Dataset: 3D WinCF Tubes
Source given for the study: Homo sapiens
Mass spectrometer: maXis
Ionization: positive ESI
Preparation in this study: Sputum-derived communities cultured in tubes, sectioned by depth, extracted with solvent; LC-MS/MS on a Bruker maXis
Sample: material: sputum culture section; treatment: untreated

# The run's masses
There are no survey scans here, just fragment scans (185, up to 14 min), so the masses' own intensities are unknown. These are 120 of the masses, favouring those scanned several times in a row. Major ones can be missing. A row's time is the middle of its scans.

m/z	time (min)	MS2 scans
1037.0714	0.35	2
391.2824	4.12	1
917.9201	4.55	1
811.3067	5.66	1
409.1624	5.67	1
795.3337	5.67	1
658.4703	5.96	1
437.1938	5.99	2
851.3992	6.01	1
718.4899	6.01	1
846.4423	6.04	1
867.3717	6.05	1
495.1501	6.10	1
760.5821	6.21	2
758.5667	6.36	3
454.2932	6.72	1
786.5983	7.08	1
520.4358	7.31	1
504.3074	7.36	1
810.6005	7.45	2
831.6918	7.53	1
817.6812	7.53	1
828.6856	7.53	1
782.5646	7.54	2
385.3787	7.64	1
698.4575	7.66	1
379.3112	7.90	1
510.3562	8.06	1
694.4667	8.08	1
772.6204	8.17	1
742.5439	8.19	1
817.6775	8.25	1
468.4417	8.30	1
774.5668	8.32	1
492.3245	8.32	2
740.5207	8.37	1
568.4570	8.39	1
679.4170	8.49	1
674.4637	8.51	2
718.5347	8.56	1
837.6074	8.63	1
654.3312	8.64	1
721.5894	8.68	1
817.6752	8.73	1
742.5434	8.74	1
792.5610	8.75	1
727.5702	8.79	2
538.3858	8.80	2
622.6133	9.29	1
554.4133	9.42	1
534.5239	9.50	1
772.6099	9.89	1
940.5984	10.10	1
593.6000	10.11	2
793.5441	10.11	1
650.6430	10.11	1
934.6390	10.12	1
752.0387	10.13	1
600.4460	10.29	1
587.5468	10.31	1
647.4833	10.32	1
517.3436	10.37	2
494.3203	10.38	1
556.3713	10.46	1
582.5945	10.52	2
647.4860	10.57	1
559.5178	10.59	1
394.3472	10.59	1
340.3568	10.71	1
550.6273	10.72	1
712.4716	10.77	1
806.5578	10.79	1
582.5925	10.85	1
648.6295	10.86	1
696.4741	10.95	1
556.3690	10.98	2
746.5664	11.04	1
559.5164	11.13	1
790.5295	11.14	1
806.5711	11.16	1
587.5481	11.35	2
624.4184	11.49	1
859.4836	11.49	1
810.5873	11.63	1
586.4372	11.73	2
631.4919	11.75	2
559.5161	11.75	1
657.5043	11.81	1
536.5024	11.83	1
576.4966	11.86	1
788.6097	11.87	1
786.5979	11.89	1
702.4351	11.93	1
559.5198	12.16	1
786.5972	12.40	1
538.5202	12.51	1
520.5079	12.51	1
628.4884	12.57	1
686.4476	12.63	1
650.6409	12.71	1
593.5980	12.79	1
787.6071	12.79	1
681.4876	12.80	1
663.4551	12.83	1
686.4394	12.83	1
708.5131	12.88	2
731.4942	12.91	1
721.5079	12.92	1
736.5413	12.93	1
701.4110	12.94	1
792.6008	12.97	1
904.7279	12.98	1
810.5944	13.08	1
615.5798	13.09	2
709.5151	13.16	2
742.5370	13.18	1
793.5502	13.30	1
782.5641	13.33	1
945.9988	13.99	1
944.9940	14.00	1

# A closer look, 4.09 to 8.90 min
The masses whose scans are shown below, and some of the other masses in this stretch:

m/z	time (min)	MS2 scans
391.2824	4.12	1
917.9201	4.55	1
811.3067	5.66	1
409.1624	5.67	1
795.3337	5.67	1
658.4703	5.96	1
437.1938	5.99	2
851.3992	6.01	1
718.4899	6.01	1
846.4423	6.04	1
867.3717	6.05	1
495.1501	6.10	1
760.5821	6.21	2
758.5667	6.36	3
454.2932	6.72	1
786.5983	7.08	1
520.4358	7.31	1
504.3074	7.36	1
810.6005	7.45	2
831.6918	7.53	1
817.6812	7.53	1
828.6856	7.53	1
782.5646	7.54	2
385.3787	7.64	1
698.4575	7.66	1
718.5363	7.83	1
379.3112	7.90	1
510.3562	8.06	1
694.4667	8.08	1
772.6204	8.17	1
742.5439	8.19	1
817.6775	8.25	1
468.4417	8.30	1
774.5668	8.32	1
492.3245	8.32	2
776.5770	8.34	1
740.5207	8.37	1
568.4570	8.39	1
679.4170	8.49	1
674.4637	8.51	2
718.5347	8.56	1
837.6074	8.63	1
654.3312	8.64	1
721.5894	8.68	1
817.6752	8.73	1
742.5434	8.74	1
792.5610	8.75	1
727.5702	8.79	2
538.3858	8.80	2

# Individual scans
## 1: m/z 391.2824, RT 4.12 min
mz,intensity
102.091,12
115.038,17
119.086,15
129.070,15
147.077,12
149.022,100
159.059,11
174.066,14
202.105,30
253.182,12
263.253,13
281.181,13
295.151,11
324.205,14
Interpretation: Small ions: 129.070 C10H9+, 119.086 C9H11+, 115.038 C5H7O3+.

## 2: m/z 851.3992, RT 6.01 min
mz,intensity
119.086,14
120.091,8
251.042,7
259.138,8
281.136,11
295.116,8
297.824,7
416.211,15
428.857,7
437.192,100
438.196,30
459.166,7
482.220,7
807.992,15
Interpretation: Ion formula probably C48H60NaO12+. This scan alone may not settle the call. Confidence 0.77.
Peak assignments: 459.166 C24H27O9+; 119.086 C9H11+

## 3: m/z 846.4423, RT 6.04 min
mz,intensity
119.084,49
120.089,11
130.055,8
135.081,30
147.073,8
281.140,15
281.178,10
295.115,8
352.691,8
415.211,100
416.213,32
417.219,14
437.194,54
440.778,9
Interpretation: Ion formula probably C48H64NO12+. Another ion of the same compound would help confirm this. Confidence 0.72.
Peak assignments: 437.194 C26H29O6+; 415.211 C24H31O6+; 295.115 C15H19O6+; 135.081 C9H11O+

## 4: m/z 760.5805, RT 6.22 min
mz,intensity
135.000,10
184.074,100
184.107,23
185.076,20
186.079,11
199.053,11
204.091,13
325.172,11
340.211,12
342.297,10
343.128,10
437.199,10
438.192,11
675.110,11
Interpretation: Level 3: PC 34:1 | C42H82NO8P | [M+H]+. Only the total of carbons and double bonds is known.
Peak assignments: 343.128 C16H24O6P+; 342.297 C20H40NO3+; 340.211 C18H30NO5+

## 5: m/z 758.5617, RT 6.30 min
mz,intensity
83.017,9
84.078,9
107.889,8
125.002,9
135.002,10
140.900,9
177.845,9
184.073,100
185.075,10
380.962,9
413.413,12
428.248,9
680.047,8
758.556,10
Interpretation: C42H81NO8P+; most likely C42H80NO8P as [M+H]+. No structure assigned. This scan alone may not settle the call. Confidence 0.81.
Peak assignments: 413.413 C30H53+

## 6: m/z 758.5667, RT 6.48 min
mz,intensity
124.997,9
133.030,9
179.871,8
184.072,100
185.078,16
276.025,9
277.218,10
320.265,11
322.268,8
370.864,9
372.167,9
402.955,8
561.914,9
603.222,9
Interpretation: Fragments are those of a phosphatidylcholine. Mass fits PC 34:2, C42H80NO8P, as [M+H]+.
Peak assignments: 276.025 C9H11NO7P+

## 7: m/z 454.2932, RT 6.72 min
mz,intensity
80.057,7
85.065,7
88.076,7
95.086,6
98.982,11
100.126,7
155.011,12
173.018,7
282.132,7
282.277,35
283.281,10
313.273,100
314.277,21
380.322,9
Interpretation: Level 3: LPE 16:0 | C21H44NO7P | [M+H]+.
Peak assignments: 313.273 C19H37O3+; 282.277 C18H36NO+; 155.011 C3H8O5P+; 95.086 C7H11+; 88.076 C4H10NO+; 85.065 C5H9O+

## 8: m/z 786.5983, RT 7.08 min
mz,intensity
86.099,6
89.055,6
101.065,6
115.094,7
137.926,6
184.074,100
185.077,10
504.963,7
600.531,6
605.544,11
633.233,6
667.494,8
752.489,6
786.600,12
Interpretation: Ion formula C44H85NO8P+; adduct and structure open. Confidence 1.00. Likely class: Glycerophospholipids.
Peak assignments: 786.600 C44H85NO8P+ (precursor); 600.531 C39H70NO3+

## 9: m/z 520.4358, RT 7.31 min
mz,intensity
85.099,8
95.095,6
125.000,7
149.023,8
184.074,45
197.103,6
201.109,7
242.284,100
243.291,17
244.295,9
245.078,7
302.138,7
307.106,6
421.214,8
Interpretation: Ranked ion formulas (unconfirmed): C32H58NO4+, score 0.27.

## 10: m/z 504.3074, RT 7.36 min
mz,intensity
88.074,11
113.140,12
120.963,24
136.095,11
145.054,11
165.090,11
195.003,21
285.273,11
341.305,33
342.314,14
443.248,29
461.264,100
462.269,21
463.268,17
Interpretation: Likely the lipid LPE 18:0 (C23H48NO7P, [M+Na]+). Confidence 0.75.
Peak assignments: 461.264 C21H43NaO7P+ (C2H5N lost); 443.248 C21H41NaO6P+ (C2H7NO lost); 341.305 C21H41O3+; 165.090 C10H13O2+; 88.074 C4H10NO+

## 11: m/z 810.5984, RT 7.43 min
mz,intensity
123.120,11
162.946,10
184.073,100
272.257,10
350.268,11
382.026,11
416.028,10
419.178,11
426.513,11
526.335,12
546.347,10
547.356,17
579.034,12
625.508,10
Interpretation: Likely the lipid PC 38:4 (C46H84NO8P, [M+H]+). Confidence 0.75.
Peak assignments: 350.268 C21H36NO3+; 272.257 C16H34NO2+

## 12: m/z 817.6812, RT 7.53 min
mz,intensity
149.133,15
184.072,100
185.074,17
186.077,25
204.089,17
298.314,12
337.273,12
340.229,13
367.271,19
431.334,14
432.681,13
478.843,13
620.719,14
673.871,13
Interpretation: Tentatively the lipid PC O-38:2 (C46H90NO7P, [M+NH4]+). Confidence 0.58.

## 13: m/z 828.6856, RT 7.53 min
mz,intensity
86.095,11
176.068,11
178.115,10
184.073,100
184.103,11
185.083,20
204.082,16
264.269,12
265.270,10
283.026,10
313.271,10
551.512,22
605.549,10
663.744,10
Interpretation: ether phosphatidylcholine; PC O-40:2; C48H94NO7P; [M+H]+.
Peak assignments: 605.549 C39H73O4+; 313.271 C19H37O3+; 264.269 C18H34N+; 86.095 C5H12N+

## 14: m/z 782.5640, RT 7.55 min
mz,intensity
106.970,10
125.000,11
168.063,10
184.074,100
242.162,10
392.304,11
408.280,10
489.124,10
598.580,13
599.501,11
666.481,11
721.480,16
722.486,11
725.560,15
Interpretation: Ion formula probably C44H81NO8P+. Confidence 0.55. Likely class: Glycerophospholipids.
Peak assignments: 666.481 C38H69NO6P+; 599.501 C39H67O4+; 125.000 C2H6O4P+

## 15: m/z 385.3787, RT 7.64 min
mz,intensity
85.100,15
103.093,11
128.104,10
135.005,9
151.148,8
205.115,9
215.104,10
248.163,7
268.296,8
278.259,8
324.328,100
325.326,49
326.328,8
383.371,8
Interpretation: Ion formula probably C23H49N2O2+. Confidence 0.63.
Peak assignments: 324.328 C21H42NO+ (C2H7NO lost); 151.148 C11H19+; 85.100 C6H13+
Possible structures (probability): N,N-dimethyl-3-(octadecanoylamino)propan-1-amine oxide, CCCCCCCCCCCCCCCCCC(=O)NCCC[N+](C)(C)[O-] as [M+H]+: 0.17; N-(9-methyldecyl)-10-oxododecanamide, CCC(=O)CCCCCCCCC(=O)NCCCCCCCCC(C)C as [M+NH4]+: 0.03; not listed: 0.80

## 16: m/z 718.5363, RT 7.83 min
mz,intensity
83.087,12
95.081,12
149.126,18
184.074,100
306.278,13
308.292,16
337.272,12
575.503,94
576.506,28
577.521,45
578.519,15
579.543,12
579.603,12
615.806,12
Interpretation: Ion formula C39H77NO8P+; adduct and structure open. Confidence 0.97. Likely class: Glycerophospholipids.
Peak assignments: 577.521 C37H69O4+; 575.503 C37H67O4+; 337.272 C21H37O3+; 308.292 C20H38NO+; 306.278 C20H36NO+

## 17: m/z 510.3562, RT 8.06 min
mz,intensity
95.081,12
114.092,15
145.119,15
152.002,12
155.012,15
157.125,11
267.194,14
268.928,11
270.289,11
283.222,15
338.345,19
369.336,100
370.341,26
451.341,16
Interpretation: LPE 20:0, C25H52NO7P, [M+H]+; lysophosphatidylethanolamine by its class-specific fragments.
Peak assignments: 369.336 C23H45O3+; 267.194 C16H27O3+; 114.092 C6H12NO+

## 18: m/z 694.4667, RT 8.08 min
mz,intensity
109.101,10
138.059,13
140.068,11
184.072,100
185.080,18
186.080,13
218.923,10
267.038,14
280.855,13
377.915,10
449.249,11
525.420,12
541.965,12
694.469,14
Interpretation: Tentatively the lipid PS 29:0 (C35H68NO10P, [M+H]+). Confidence 0.58.
Peak assignments: 694.469 C35H69NO10P+ (precursor); 449.249 C18H42O10P+; 185.080 C9H13O4+; 109.101 C8H13+

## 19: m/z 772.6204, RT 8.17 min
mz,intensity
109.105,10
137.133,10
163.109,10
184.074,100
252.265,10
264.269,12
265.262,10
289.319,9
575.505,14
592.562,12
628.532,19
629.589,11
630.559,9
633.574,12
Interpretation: Likely the lipid PC O-36:2 (C44H86NO7P, [M+H]+). Confidence 0.75.
Peak assignments: 630.559 C37H77NO4P+; 629.589 C42H77O3+; 592.562 C38H74NO3+; 575.505 C37H67O4+; 264.269 C18H34N+; 137.133 C10H17+

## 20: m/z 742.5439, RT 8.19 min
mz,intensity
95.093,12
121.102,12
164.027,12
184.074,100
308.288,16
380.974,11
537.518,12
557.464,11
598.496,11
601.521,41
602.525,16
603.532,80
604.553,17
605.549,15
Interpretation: Ion formula probably C41H77NO8P+. Confidence 0.83. Likely class: Glycerophospholipids. This scan alone may not settle the call.
Peak assignments: 605.549 C39H73O4+; 603.532 C39H71O4+; 601.521 C39H69O4+; 598.496 C35H69NO4P+

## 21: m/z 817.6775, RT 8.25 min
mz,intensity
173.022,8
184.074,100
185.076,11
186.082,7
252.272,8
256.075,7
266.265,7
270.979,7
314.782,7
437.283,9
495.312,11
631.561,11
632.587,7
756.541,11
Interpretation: Likely the lipid PC O-38:2 (C46H90NO7P, [M+NH4]+). Confidence 0.75.

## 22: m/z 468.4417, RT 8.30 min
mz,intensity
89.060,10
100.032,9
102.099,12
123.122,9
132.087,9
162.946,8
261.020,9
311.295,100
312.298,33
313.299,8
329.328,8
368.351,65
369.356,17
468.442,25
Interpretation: Ion formula probably C29H58NO3+. Confidence 0.63.
Peak assignments: 468.442 C29H58NO3+ (precursor); 368.351 C23H46NO2+; 311.295 C20H39O2+

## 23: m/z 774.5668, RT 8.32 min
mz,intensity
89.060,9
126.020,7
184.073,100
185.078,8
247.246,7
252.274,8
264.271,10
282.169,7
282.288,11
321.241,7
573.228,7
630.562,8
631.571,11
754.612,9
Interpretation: Tentatively the lipid PC 34:2;O (C42H80NO9P, [M+H]+). Confidence 0.66.
Peak assignments: 630.562 C37H76NO6+; 321.241 C20H33O3+; 282.169 C15H24NO4+

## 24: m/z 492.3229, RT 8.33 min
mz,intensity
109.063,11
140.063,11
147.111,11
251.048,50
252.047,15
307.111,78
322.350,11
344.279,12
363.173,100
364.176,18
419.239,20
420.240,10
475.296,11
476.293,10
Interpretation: Ion formula probably C28H47NO4P+. The call may need more than this one scan. Confidence 0.56.
Peak assignments: 476.293 C27H43NO4P+ (CH4 lost); 475.296 C28H44O4P+ (NH3 lost); 363.173 C20H28O4P+; 307.111 C16H20O4P+; 109.063 C7H9O+
Possible structures for C28H43O4P [M+NH4]+ (probability): bis(2,4-ditert-butylphenyl) hydrogen phosphate, CC(C)(C)c1ccc(OP(=O)(O)Oc2ccc(C(C)(C)C)cc2C(C)(C)C)c(C(C)(C)C)c1: 0.19; bis(2,6-ditert-butylphenyl) hydrogen phosphate, CC(C)(C)c1cccc(C(C)(C)C)c1OP(=O)(O)Oc1c(C(C)(C)C)cccc1C(C)(C)C: 0.05; not listed: 0.76

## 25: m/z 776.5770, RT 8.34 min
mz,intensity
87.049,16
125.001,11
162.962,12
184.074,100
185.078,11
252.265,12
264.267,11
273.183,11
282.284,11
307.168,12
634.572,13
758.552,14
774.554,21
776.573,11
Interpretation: Likely the lipid PC 34:1;O (C42H82NO9P, [M+H]+). Confidence 0.75.
Peak assignments: 776.573 C42H83NO9P+ (precursor); 634.572 C40H76NO4+; 273.183 C18H25O2+; 264.267 C18H34N+

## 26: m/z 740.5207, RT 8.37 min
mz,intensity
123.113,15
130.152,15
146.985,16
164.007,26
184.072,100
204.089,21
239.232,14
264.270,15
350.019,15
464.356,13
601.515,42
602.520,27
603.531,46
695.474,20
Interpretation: Ion formula probably C41H75NO8P+. Confidence 0.75. Likely class: Glycerophospholipids.
Peak assignments: 603.531 C39H71O4+; 601.515 C39H69O4+; 264.270 C18H34N+; 146.985 C4H4O4P+

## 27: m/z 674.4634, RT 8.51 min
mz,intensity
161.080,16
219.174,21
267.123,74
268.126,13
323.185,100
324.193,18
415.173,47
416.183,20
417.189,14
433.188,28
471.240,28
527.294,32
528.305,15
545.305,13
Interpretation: Likely CC(C)(C)c1cc(CCC(=O)OCC(CO)(CO)COC(=O)CCc2cc(C(C)(C)C)c(O)c(C(C)(C)C)c2)cc(C(C)(C)C)c1O (C39H60O8, [M+NH4]+). Confidence 0.73.
Peak assignments: 545.305 C31H45O8+; 433.188 C23H29O8+; 417.189 C23H29O7+; 324.193 C21H26NO2+; 323.185 C18H27O5+; 267.123 C14H19O5+; 219.174 C15H23O+ from *Cc1cc(C(C)(C)C)c(O)c(C(C)(C)C)c1; 161.080 C7H13O4+
Possible structures for C39H60O8 [M+NH4]+ (probability): CC(C)(C)c1cc(CCC(=O)OCC(CO)(CO)COC(=O)CCc2cc(C(C)(C)C)c(O)c(C(C)(C)C)c2)cc(C(C)(C)C)c1O: 0.73; not listed: 0.27

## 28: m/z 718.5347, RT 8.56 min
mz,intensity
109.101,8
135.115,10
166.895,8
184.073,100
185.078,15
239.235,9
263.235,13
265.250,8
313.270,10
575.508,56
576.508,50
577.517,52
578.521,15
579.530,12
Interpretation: Ion formula C39H77NO8P+; adduct and structure open. Confidence 0.99. Likely class: Glycerophospholipids.
Peak assignments: 579.530 C37H71O4+; 577.517 C37H69O4+; 576.508 C33H71NO4P+; 265.250 C18H33O+; 263.235 C18H31O+; 239.235 C16H31O+; 135.115 C10H15+; 109.101 C8H13+

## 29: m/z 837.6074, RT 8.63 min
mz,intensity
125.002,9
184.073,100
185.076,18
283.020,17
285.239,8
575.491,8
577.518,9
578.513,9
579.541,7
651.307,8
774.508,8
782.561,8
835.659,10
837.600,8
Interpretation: C47H86N2O8P+; most likely C47H82NO8P as [M+NH4]+. No structure assigned. Confidence 0.75. Likely class: Glycerophospholipids.
Peak assignments: 837.600 C47H86N2O8P+ (precursor); 782.561 C44H81NO8P+ (C3H5N lost); 578.513 C36H68NO4+; 285.239 C17H33O3+

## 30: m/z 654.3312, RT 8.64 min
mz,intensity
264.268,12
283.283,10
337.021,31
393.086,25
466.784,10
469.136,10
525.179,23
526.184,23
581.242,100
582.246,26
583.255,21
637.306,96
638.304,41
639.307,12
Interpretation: Ion formula probably C33H54NO8P2+. The call may need more than this one scan. Confidence 0.69.
Peak assignments: 638.304 C32H50NO8P2+ (CH4 lost); 637.306 C33H51O8P2+ (NH3 lost); 583.255 C29H45O8P2+ (C4H9N lost); 581.242 C29H43O8P2+ (C4H11N lost); 525.179 C25H35O8P2+; 393.086 C15H23O8P2+; 264.268 C18H34N+

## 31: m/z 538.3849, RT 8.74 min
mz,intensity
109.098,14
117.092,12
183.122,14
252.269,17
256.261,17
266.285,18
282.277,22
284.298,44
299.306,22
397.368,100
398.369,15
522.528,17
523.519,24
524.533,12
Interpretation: lysophosphatidylethanolamine; LPE 22:0; C27H56NO7P; [M+H]+. The spectrum gives chain length, not branching or attachment site.
Peak assignments: 397.368 C25H49O3+; 282.277 C18H36NO+; 266.285 C18H36N+; 256.261 C16H34NO+; 252.269 C17H34N+

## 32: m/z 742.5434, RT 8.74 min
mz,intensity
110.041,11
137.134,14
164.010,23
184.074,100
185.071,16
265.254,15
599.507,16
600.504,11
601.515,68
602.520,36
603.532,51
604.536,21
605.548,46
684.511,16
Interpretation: Ion formula probably C41H77NO8P+. This scan alone may not settle the call. Confidence 0.74.
Peak assignments: 605.548 C39H73O4+; 603.532 C39H71O4+; 602.520 C35H73NO4P+; 601.515 C39H69O4+; 265.254 C18H33O+; 164.010 C4H7NO4P+

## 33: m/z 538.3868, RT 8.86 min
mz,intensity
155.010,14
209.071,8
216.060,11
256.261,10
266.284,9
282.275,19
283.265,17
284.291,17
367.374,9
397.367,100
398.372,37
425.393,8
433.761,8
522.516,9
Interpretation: Fragments are those of a lysophosphatidylethanolamine. Mass fits LPE 22:0, C27H56NO7P, as [M+H]+. The spectrum gives chain length, not branching or attachment site.
Peak assignments: 397.367 C25H49O3+; 283.265 C18H35O2+; 266.284 C18H36N+; 256.261 C16H34NO+; 155.010 C3H8O5P+

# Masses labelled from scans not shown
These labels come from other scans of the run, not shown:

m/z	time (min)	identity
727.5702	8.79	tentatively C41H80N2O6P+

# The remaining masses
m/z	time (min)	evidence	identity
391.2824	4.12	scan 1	unlabelled
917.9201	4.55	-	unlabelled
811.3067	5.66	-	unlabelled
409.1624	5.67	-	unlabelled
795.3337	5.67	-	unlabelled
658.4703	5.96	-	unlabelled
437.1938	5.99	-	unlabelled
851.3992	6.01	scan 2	tentatively C48H60NaO12+
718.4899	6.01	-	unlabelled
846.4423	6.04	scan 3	tentatively C48H64NO12+
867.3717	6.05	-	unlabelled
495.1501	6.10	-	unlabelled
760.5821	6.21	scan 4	PC 34:1, C42H82NO8P [M+H]+
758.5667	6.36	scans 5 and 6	PC 34:2, C42H80NO8P [M+H]+
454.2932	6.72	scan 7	LPE 16:0, C21H44NO7P [M+H]+
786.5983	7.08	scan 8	C44H85NO8P+
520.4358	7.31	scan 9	unlabelled
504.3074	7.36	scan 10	likely LPE 18:0, C23H48NO7P [M+Na]+
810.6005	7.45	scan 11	likely PC 38:4, C46H84NO8P [M+H]+
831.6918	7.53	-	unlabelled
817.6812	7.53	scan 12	tentatively PC O-38:2, C46H90NO7P [M+NH4]+
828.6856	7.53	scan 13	PC O-40:2, C48H94NO7P [M+H]+
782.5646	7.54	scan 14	tentatively C44H81NO8P+
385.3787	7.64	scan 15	tentatively C23H49N2O2+
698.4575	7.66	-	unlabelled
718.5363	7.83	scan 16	C39H77NO8P+
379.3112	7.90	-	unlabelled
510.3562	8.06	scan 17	LPE 20:0, C25H52NO7P [M+H]+
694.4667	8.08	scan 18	tentatively PS 29:0, C35H68NO10P [M+H]+
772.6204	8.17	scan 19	likely PC O-36:2, C44H86NO7P [M+H]+
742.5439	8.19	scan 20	tentatively C41H77NO8P+
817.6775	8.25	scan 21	likely PC O-38:2, C46H90NO7P [M+NH4]+
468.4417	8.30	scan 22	tentatively C29H58NO3+
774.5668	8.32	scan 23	tentatively PC 34:2;O, C42H80NO9P [M+H]+
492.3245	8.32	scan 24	tentatively C28H47NO4P+
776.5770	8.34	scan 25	likely PC 34:1;O, C42H82NO9P [M+H]+
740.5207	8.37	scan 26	tentatively C41H75NO8P+
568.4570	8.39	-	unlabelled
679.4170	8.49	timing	probably [M+Na]+ of the molecule that gives 674.4637 (C39H60O8), usually a lab contaminant
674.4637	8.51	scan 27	likely CC(C)(C)c1cc(CCC(=O)OCC(CO)(CO)COC(=O)CCc2cc(C(C)(C)C)c(O)c(C(C)(C)C)c2)cc(C(C)(C)C)c1O, C39H60O8 [M+NH4]+, usually a lab contaminant
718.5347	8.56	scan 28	C39H77NO8P+
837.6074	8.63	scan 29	probably C47H82NO8P [M+NH4]+
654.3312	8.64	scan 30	tentatively C33H54NO8P2+
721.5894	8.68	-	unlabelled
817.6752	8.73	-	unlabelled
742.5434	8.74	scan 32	tentatively C41H77NO8P+
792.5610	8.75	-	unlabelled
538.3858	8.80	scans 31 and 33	LPE 22:0, C27H56NO7P [M+H]+

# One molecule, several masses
- At 8.51 min, 2 masses probably come from one molecule, likely CC(C)(C)c1cc(CCC(=O)OCC(CO)(CO)COC(=O)CCc2cc(C(C)(C)C)c(O)c(C(C)(C)C)c2)cc(C(C)(C)C)c1O (C39H60O8), usually a lab contaminant: 674.4637 [M+NH4]+ and 679.4170 [M+Na]+.